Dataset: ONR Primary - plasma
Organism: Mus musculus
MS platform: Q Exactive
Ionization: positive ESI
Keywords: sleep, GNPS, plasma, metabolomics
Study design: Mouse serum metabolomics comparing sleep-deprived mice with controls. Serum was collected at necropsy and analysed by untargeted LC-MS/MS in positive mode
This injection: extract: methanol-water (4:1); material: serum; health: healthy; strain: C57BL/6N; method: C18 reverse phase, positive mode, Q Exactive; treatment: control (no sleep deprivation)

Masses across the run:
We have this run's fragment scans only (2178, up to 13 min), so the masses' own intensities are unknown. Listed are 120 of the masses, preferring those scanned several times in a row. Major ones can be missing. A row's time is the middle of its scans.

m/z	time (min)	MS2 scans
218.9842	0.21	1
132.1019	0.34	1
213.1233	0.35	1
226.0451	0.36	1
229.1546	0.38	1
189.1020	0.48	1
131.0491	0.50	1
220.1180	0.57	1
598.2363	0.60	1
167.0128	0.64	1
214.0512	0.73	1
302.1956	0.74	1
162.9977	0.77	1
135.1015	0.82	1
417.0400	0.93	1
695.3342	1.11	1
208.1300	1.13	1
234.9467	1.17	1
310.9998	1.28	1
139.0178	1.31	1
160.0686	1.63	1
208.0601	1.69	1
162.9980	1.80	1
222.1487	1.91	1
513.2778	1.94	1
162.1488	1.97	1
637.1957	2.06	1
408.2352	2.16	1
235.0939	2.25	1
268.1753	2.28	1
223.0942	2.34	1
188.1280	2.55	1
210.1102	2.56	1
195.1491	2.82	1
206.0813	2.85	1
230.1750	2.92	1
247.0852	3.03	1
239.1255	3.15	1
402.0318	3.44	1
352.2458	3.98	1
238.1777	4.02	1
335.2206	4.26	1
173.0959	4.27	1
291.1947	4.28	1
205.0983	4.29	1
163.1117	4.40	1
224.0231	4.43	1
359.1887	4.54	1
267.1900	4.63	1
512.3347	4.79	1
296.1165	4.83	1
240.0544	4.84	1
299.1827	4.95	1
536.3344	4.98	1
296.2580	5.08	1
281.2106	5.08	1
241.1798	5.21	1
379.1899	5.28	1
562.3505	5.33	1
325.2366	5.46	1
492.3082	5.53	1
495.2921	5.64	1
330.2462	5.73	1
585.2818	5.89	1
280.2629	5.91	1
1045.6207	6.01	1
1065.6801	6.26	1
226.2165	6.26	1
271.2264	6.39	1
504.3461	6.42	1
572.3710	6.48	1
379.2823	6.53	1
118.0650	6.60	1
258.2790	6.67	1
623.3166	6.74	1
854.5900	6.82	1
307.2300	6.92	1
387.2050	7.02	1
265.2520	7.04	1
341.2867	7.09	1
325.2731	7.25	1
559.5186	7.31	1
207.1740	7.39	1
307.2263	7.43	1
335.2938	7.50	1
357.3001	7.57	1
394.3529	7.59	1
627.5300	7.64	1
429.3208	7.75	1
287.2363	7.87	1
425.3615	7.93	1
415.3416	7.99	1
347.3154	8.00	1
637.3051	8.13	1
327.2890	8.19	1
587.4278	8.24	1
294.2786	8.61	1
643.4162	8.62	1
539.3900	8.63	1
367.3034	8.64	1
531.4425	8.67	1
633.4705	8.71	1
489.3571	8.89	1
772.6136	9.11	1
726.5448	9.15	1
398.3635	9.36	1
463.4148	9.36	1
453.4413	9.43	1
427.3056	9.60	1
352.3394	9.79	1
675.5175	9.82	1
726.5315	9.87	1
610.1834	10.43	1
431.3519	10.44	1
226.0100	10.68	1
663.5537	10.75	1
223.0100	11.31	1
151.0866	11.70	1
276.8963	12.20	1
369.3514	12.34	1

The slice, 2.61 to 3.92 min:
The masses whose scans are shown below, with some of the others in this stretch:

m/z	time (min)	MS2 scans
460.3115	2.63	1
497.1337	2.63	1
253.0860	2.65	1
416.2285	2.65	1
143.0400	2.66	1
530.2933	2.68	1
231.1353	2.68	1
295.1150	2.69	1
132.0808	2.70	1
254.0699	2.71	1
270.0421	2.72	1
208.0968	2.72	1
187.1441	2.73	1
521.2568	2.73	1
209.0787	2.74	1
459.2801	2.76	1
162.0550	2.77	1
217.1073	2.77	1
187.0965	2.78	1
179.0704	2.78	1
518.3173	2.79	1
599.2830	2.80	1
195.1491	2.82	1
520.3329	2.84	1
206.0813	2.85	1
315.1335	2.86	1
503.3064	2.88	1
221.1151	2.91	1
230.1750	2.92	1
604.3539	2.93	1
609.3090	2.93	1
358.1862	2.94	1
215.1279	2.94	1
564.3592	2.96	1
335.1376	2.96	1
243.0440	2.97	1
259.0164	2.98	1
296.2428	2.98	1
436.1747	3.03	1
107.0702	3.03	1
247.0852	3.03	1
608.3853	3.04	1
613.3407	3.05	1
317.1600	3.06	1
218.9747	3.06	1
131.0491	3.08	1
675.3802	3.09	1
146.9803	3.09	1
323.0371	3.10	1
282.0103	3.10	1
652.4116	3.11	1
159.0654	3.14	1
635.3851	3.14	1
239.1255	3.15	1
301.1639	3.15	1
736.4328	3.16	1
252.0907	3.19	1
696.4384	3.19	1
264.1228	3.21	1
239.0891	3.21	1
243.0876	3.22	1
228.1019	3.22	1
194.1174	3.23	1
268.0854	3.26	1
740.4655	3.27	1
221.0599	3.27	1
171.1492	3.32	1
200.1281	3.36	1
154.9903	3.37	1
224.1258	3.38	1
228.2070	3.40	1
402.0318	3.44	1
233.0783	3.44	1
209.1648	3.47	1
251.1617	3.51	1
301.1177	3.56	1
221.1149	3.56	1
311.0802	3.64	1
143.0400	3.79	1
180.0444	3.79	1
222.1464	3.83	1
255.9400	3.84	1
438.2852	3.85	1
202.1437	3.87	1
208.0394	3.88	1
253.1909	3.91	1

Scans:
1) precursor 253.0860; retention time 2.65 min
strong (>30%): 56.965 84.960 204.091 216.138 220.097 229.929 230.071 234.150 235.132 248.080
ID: No formula scored well. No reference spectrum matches.

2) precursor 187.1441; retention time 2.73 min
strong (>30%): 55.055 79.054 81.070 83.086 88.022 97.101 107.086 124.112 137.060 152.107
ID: Composition C9H19N2O2+; not identified further.
Peak assignments: m/z 55.055 C4H7+; m/z 79.054 C6H7+; m/z 81.070 C6H9+; m/z 83.086 C6H11+; m/z 97.101 C7H13+ (loss of C2H6N2O2); m/z 107.086 C8H11+; m/z 124.112 C8H14N+ (loss of CH5NO2); m/z 152.107 C9H14NO+ (loss of H2O + NH3)

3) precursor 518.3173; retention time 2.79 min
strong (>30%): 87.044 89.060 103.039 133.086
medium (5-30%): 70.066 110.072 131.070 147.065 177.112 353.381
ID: Likely formula C22H44O12 ([M+NH4]+, ion C22H48NO12+). Class: Carboxylic acids and derivatives.
Candidates for C22H44O12 [M+NH4]+, with the chance of each: 0.20 CCOC(=O)COCCOCCOCCOCCOCCOCCOCCOCCOCCO (in silico); 0.03 COC(=O)CCOCCOCCOCCOCCOCCOCCOCCOCCOCCO; 0.77 not listed
Peak assignments: m/z 87.044 C4H7O2+; m/z 89.060 C4H9O2+; m/z 103.039 C4H7O3+; m/z 131.070 C6H11O3+; m/z 133.086 C6H13O3+; m/z 147.065 C6H11O4+; m/z 177.112 C8H17O4+

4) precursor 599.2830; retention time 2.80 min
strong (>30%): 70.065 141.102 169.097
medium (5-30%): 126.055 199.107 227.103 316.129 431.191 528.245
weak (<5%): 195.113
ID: Likely formula C29H38N6O8 ([M+H]+, ion C29H39N6O8+). Class: Polypeptides.
Candidates for C29H38N6O8 [M+H]+, with the chance of each: 0.22 CC(N)C(=O)N1CCCC1C(=O)N1CCCC1C(=O)NC(CCC(=O)O)C(=O)NC(Cc1c[nH]c2ccccc12)C(=O)O (in silico); 0.78 not listed
Peak assignments: m/z 70.065 C4H8N+; m/z 126.055 C6H8NO2+; m/z 141.102 C7H13N2O+; m/z 169.097 C8H13N2O2+; m/z 199.107 C9H15N2O3+; m/z 227.103 C10H15N2O4+; m/z 316.129 C16H18N3O4+; m/z 431.191 C21H27N4O6+; m/z 528.245 C26H34N5O7+ (loss of C3H5NO)

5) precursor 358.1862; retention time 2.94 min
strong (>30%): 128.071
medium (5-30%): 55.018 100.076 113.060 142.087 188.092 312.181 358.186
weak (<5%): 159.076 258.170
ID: Composition C17H28NO7+; not identified further. Class: Carboxylic acids and derivatives.
Peak assignments: m/z 55.018 C3H3O+; m/z 100.076 C5H10NO+; m/z 113.060 C6H9O2+; m/z 128.071 C6H10NO2+; m/z 142.087 C7H12NO2+; m/z 188.092 C8H14NO4+; m/z 312.181 C16H26NO5+ (loss of CH2O2); m/z 358.186 C17H28NO7+ precursor

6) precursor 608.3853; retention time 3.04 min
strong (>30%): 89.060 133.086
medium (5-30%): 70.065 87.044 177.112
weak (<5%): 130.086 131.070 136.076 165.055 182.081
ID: Composition C26H58NO14+; not identified further. Class: Organooxygen compounds.
Peak assignments: m/z 87.044 C4H7O2+; m/z 89.060 C4H9O2+; m/z 133.086 C6H13O3+; m/z 177.112 C8H17O4+

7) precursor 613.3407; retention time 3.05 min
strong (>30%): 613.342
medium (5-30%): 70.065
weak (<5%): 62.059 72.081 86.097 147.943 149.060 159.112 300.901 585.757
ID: Small ions: 86.097 C5H12N+, 72.081 C4H10N+, 70.065 C4H8N+. No formula scored well. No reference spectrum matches.

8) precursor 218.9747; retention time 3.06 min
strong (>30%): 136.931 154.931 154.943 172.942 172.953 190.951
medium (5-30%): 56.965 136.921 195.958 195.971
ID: Likely inorganic or metal-containing ion.

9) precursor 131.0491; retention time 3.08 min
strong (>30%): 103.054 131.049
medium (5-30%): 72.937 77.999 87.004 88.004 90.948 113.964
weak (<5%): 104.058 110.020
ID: Composition C9H7O+; not identified further.
Candidates, with the chance of each: 0.22 Cinnamic acid, O=C(O)C=Cc1ccccc1 as [M+H-H2O]+; 0.04 Indenone, O=C1C=Cc2ccccc21 as [M+H]+; 0.74 not listed
Peak assignments: m/z 103.054 C8H7+ (loss of CO); m/z 131.049 C9H7O+ precursor

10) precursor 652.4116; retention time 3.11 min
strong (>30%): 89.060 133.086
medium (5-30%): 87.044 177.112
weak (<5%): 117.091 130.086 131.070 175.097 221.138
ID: Tentative: HO-PEG14-OH (C28H58O15, [M+NH4]+), C(COCCO)OCCOCCOCCOCCOCCOCCOCCOCCOCCOCCOCCOCCO, or a close isomer.
Peak assignments: m/z 87.044 C4H7O2+; m/z 89.060 C4H9O2+; m/z 117.091 C6H13O2+; m/z 131.070 C6H11O3+; m/z 133.086 C6H13O3+; m/z 175.097 C8H15O4+; m/z 177.112 C8H17O4+; m/z 221.138 C10H21O5+

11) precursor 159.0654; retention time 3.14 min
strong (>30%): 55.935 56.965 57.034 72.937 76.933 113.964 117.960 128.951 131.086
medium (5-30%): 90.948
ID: Small ions: 57.034 C3H5O+. No formula scored well. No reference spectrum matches.

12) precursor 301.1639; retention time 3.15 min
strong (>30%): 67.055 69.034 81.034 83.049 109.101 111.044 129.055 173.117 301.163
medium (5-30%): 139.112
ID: Composition C15H25O6+; not identified further.
Peak assignments: m/z 67.055 C5H7+; m/z 69.034 C4H5O+; m/z 81.034 C5H5O+; m/z 83.049 C5H7O+; m/z 109.101 C8H13+; m/z 111.044 C6H7O2+; m/z 129.055 C6H9O3+; m/z 139.112 C9H15O+; m/z 173.117 C9H17O3+; m/z 301.163 C15H25O6+ precursor

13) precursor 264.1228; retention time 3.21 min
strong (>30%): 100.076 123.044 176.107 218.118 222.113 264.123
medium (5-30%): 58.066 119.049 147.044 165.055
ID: Likely formula C14H17NO4 ([M+H]+, ion C14H18NO4+). Class: Carboxylic acids and derivatives.
Candidates for C14H17NO4 [M+H]+, with the chance of each: 0.11 CC(=O)C=C(C)NC(Cc1ccc(O)cc1)C(=O)O (in silico); 0.89 not listed
Peak assignments: m/z 58.066 C3H8N+; m/z 100.076 C5H10NO+; m/z 119.049 C8H7O+; m/z 123.044 C7H7O2+; m/z 147.044 C9H7O2+; m/z 165.055 C9H9O3+ (loss of C5H9NO); m/z 176.107 C11H14NO+ (loss of C3H4O3); m/z 218.118 C13H16NO2+ (loss of CH2O2); m/z 222.113 C12H16NO3+ (loss of C2H2O); m/z 264.123 C14H18NO4+ precursor

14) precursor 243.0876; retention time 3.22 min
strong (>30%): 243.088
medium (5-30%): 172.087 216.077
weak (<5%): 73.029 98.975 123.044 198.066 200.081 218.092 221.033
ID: [M+H]+ of C12H10N4O2: lumichrome, Cc1cc2nc3[nH]c(=O)[nH]c(=O)c3nc2cc1C. Class: Pteridines and derivatives.
Candidates for C12H10N4O2 [M+H]+, with the chance of each: 0.93 lumichrome, Cc1cc2nc3[nH]c(=O)[nH]c(=O)c3nc2cc1C; 0.07 not listed
Peak assignments: m/z 73.029 C3H5O2+; m/z 123.044 C7H7O2+; m/z 172.087 C10H10N3+ (loss of C2HNO2); m/z 198.066 C11H8N3O+ (loss of CH3NO); m/z 200.081 C11H10N3O+ (loss of HNCO); m/z 216.077 C11H10N3O2+ (loss of HCN); m/z 243.088 C12H11N4O2+ precursor

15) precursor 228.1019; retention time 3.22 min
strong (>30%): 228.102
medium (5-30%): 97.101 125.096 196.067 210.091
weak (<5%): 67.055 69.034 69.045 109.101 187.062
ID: Composition C14H14NO2+; not identified further.

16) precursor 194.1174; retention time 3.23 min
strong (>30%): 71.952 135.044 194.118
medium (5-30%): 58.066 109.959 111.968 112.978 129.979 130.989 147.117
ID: Likely formula C11H16NO2 ([M]+, ion C11H16NO2+).

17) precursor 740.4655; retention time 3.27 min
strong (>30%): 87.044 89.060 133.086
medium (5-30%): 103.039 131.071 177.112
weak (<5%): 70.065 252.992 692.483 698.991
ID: Likely HO-PEG16-OH, OCCOCCOCCOCCOCCOCCOCCOCCOCCOCCOCCOCCOCCOCCOCCOCCO (C32H66O17, [M+NH4]+). Class: Organooxygen compounds.
Candidates for C32H66O17 [M+NH4]+, with the chance of each: 0.83 HO-PEG16-OH, OCCOCCOCCOCCOCCOCCOCCOCCOCCOCCOCCOCCOCCOCCOCCOCCO; 0.17 not listed
Peak assignments: m/z 87.044 C4H7O2+; m/z 89.060 C4H9O2+; m/z 103.039 C4H7O3+; m/z 131.071 C6H11O3+; m/z 133.086 C6H13O3+; m/z 177.112 C8H17O4+

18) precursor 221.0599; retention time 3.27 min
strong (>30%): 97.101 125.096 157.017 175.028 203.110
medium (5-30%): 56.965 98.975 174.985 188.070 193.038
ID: No formula scored well. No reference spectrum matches.

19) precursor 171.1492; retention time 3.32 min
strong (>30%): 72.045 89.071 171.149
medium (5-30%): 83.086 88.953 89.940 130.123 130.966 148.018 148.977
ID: Composition C9H19N2O+; not identified further.
Candidates for C9H18N2O [M+H]+, with the chance of each: 0.37 3-Cyclohexyl-1,1-dimethylurea, CN(C)C(=O)NC1CCCCC1; 0.63 not listed
Peak assignments: m/z 72.045 C3H6NO+ (loss of C6H13N); m/z 83.086 C6H11+ (loss of C3H8N2O); m/z 89.071 C3H9N2O+ (loss of C6H10); m/z 130.123 C7H16NO+ (loss of C2H3N); m/z 171.149 C9H19N2O+ precursor

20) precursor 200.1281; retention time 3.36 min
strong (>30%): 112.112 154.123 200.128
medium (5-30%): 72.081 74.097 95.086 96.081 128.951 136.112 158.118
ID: Likely formula C10H17NO3 ([M+H]+, ion C10H18NO3+). Class: Carboxylic acids and derivatives.
Peak assignments: m/z 72.081 C4H10N+; m/z 74.097 C4H12N+; m/z 95.086 C7H11+; m/z 96.081 C6H10N+; m/z 112.112 C7H14N+ (loss of C3H4O3); m/z 136.112 C9H14N+ (loss of CH2O2 + H2O); m/z 154.123 C9H16NO+ (loss of CH2O2); m/z 158.118 C8H16NO2+ (loss of C2H2O); m/z 200.128 C10H18NO3+ precursor

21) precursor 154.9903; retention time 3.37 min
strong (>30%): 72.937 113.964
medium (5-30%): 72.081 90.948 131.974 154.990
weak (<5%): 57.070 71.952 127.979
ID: Likely inorganic or metal-containing ion.

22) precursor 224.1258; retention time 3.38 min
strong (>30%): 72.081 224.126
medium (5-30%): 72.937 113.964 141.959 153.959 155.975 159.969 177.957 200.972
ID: Likely inorganic or metal-containing ion.

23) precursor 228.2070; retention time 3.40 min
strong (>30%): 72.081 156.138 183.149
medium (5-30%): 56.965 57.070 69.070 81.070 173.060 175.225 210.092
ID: Composition C12H26N3O+; not identified further.
Peak assignments: m/z 57.070 C4H9+; m/z 69.070 C5H9+; m/z 72.081 C4H10N+; m/z 81.070 C6H9+; m/z 156.138 C9H18NO+ (loss of C3H8N2); m/z 183.149 C10H19N2O+ (loss of C2H7N)

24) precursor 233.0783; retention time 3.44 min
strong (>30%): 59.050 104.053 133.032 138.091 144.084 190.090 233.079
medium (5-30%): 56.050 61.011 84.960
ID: Small ions: 59.050 C3H7O+, 56.050 C3H6N+. No formula scored well. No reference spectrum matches.

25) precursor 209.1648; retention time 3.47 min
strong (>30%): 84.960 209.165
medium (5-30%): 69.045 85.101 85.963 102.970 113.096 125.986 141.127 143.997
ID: Best ion formula, uncertain: C12H21N2O+.

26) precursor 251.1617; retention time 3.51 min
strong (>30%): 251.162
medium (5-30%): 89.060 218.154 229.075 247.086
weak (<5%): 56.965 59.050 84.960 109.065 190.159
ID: Small ions: 89.060 C4H9O2+, 59.050 C3H7O+. No formula scored well. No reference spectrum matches.

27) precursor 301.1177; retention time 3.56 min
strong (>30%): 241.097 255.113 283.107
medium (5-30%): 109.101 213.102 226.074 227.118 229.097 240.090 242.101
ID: Likely formula C16H16N2O4 ([M+H]+, ion C16H17N2O4+).
Candidates for C16H16N2O4 [M+H]+, with the chance of each: 0.16 C=CC1=C(C)C(=CC2=NC(=O)C(CCC(=O)O)=C2C)NC1=O; 0.84 not listed
Peak assignments: m/z 109.101 C8H13+; m/z 213.102 C13H13N2O+ (loss of C3H4O3); m/z 226.074 C13H10N2O2+•; m/z 227.118 C14H15N2O+ (loss of C2H2O3); m/z 229.097 C13H13N2O2+ (loss of C3H4O2); m/z 240.090 C14H12N2O2+•; m/z 241.097 C14H13N2O2+ (loss of C2H4O2); m/z 255.113 C15H15N2O2+ (loss of CH2O2); m/z 283.107 C16H15N2O3+ (loss of H2O)

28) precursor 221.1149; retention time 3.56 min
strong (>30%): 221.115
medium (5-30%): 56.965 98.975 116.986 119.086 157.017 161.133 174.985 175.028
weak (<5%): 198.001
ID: Best ion formula, uncertain: C11H18NaO3+. The call may need more than this one scan.

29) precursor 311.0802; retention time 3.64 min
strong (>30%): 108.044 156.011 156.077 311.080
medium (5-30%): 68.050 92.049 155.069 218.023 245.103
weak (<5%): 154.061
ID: Sulfadimethoxine, C12H14N4O4S, [M+H]+, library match (level 2). SMILES c1cc(N)ccc1S(=O)(=O)Nc1cc(OC)nc(OC)n1. Belongs to Benzene and substituted derivatives.
Peak assignments: m/z 92.049 C6H6N+; m/z 108.044 C6H6NO+; m/z 154.061 C6H8N3O2+; m/z 156.011 C6H6NO2S+; m/z 156.077 C6H10N3O2+; m/z 218.023 C6H8N3O4S+ (loss of C6H7N); m/z 245.103 C12H13N4O2+ (loss of H2O2S); m/z 311.080 C12H15N4O4S+ precursor

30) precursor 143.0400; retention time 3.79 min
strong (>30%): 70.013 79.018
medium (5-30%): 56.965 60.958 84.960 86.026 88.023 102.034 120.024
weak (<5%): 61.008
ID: No formula scored well. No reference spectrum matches.

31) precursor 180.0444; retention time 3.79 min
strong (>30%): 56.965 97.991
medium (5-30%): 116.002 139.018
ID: Likely calcium adduct ion: CaC6H10N3O+.

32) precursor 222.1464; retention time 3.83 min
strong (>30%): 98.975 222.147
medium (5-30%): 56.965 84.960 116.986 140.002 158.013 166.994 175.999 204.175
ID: No formula scored well. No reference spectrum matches.

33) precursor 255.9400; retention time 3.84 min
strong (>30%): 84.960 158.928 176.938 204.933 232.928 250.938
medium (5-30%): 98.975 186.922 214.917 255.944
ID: Likely inorganic or metal-containing ion.

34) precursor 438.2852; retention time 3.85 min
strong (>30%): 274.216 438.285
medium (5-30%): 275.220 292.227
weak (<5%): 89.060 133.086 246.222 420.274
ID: Best ion formula, uncertain: C24H40NO6+.
Peak assignments: m/z 246.222 C17H28N+; m/z 274.216 C18H28NO+; m/z 292.227 C18H30NO2+; m/z 438.285 C24H40NO6+ precursor

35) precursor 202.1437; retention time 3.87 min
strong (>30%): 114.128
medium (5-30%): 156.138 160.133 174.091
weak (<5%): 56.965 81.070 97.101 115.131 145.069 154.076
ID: Likely N-Acetylaminooctanoic acid, CCCCCCC(NC(C)=O)C(=O)O (C10H19NO3, [M+H]+). Class: Carboxylic acids and derivatives.
Candidates for C10H19NO3 [M+H]+, with the chance of each: 0.71 N-Acetylaminooctanoic acid, CCCCCCC(NC(C)=O)C(=O)O; 0.29 not listed
Peak assignments: m/z 114.128 C7H16N+ (loss of C3H4O3); m/z 156.138 C9H18NO+ (loss of CH2O2); m/z 160.133 C8H18NO2+ (loss of C2H2O)

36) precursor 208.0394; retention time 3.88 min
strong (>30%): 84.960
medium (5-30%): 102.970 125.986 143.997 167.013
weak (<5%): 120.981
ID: Likely calcium adduct ion: CaC7H10N3O2+.

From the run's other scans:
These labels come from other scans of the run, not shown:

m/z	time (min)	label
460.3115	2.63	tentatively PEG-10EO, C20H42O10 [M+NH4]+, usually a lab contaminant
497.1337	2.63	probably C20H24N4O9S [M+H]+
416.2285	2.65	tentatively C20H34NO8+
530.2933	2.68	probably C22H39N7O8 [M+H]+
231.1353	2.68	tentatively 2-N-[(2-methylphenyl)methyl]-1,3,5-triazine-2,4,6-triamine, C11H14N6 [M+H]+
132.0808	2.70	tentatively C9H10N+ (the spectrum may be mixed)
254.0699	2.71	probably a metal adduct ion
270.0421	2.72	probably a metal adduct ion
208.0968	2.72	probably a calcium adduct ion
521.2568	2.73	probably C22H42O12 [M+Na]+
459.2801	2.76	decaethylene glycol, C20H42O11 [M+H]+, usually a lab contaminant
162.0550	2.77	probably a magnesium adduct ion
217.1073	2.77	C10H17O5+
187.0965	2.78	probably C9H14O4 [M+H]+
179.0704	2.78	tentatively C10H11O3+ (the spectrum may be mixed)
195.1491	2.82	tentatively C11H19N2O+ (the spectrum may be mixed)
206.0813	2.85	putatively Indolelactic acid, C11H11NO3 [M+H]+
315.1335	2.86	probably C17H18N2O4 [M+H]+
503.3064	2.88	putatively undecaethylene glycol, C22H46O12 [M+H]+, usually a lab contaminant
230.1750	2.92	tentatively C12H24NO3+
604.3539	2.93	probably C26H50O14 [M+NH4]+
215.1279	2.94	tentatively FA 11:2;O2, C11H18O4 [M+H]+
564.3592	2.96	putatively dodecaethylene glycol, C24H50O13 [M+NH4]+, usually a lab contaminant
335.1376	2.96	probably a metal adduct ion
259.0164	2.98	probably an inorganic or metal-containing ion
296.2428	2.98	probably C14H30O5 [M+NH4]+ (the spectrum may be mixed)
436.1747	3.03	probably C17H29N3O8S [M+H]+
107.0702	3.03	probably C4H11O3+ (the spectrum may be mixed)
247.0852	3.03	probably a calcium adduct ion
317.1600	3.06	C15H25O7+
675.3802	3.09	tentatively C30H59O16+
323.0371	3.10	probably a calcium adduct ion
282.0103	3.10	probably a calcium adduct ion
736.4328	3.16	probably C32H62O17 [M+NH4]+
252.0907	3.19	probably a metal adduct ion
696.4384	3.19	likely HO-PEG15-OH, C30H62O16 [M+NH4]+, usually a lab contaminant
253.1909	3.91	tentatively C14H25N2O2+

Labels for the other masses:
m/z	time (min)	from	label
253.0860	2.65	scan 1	unlabelled
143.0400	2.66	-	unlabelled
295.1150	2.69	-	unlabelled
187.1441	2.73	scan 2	C9H19N2O2+
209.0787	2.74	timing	probably [M+Na]+ of the molecule that gives 187.0965 (C9H14O4)
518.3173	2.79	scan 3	probably C22H44O12 [M+NH4]+
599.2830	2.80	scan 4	probably C29H38N6O8 [M+H]+
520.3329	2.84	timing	probably [M+NH4]+ of the molecule that gives 503.3064 (putatively undecaethylene glycol), usually a lab contaminant
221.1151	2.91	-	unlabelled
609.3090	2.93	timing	probably [M+Na]+ of the molecule that gives 604.3539 (C26H50O14)
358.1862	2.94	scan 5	C17H28NO7+
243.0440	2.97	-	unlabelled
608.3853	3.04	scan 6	C26H58NO14+, in a PEG-type series, so probably a contaminant
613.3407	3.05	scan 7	unlabelled
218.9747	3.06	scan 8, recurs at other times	probably an inorganic or metal-containing ion (perhaps background, or a peak's tail)
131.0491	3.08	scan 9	C9H7O+
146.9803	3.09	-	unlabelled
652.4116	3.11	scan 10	tentatively HO-PEG14-OH or an isomer, C28H58O15 [M+NH4]+, usually a lab contaminant
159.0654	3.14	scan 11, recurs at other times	unlabelled (perhaps background, or a peak's tail)
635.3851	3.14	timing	probably [M+H]+ of the molecule that gives 652.4116 (tentatively HO-PEG14-OH or an isomer), usually a lab contaminant
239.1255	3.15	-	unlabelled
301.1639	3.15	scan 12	C15H25O6+
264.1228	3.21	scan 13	probably C14H17NO4 [M+H]+
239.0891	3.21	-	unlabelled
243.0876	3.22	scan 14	lumichrome, C12H10N4O2 [M+H]+
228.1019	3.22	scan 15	probably C14H14NO2+
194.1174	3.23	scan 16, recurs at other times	probably C11H16NO2 [M]+ (perhaps background, or a peak's tail)
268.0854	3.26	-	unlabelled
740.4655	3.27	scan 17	likely HO-PEG16-OH, C32H66O17 [M+NH4]+, usually a lab contaminant
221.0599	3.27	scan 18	unlabelled
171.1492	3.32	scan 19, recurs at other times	C9H19N2O+ (perhaps background, or a peak's tail)
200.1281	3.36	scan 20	probably C10H17NO3 [M+H]+
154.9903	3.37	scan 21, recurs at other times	probably an inorganic or metal-containing ion (perhaps background, or a peak's tail)
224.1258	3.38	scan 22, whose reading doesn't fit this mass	unlabelled
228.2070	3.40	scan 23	C12H26N3O+
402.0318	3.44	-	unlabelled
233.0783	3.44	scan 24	unlabelled
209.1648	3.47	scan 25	tentatively C12H21N2O+
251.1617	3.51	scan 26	unlabelled
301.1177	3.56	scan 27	probably C16H16N2O4 [M+H]+
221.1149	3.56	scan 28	tentatively C11H18NaO3+
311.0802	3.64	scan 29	putatively Sulfadimethoxine, C12H14N4O4S [M+H]+, often an added standard
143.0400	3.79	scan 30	unlabelled
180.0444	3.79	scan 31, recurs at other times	probably a calcium adduct ion (perhaps background, or a peak's tail)
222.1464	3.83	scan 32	unlabelled
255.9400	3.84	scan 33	probably an inorganic or metal-containing ion
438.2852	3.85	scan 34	tentatively C24H40NO6+
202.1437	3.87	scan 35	likely N-Acetylaminooctanoic acid, C10H19NO3 [M+H]+
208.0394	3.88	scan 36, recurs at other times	probably a calcium adduct ion (perhaps background, or a peak's tail)

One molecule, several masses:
- At 2.78 min, 2 masses probably come from one molecule, C9H14O4: 187.0965 [M+H]+ and 209.0787 [M+Na]+.
- At 2.88 min, 2 masses probably come from one molecule, putatively undecaethylene glycol (C22H46O12), usually a lab contaminant: 503.3064 [M+H]+ and 520.3329 [M+NH4]+.
- At 2.93 min, 2 masses probably come from one molecule, C26H50O14: 604.3539 [M+NH4]+ and 609.3090 [M+Na]+.
- At 3.11 min, 2 masses probably come from one molecule, tentatively HO-PEG14-OH or an isomer (C28H58O15), usually a lab contaminant: 652.4116 [M+NH4]+ and 635.3851 [M+H]+.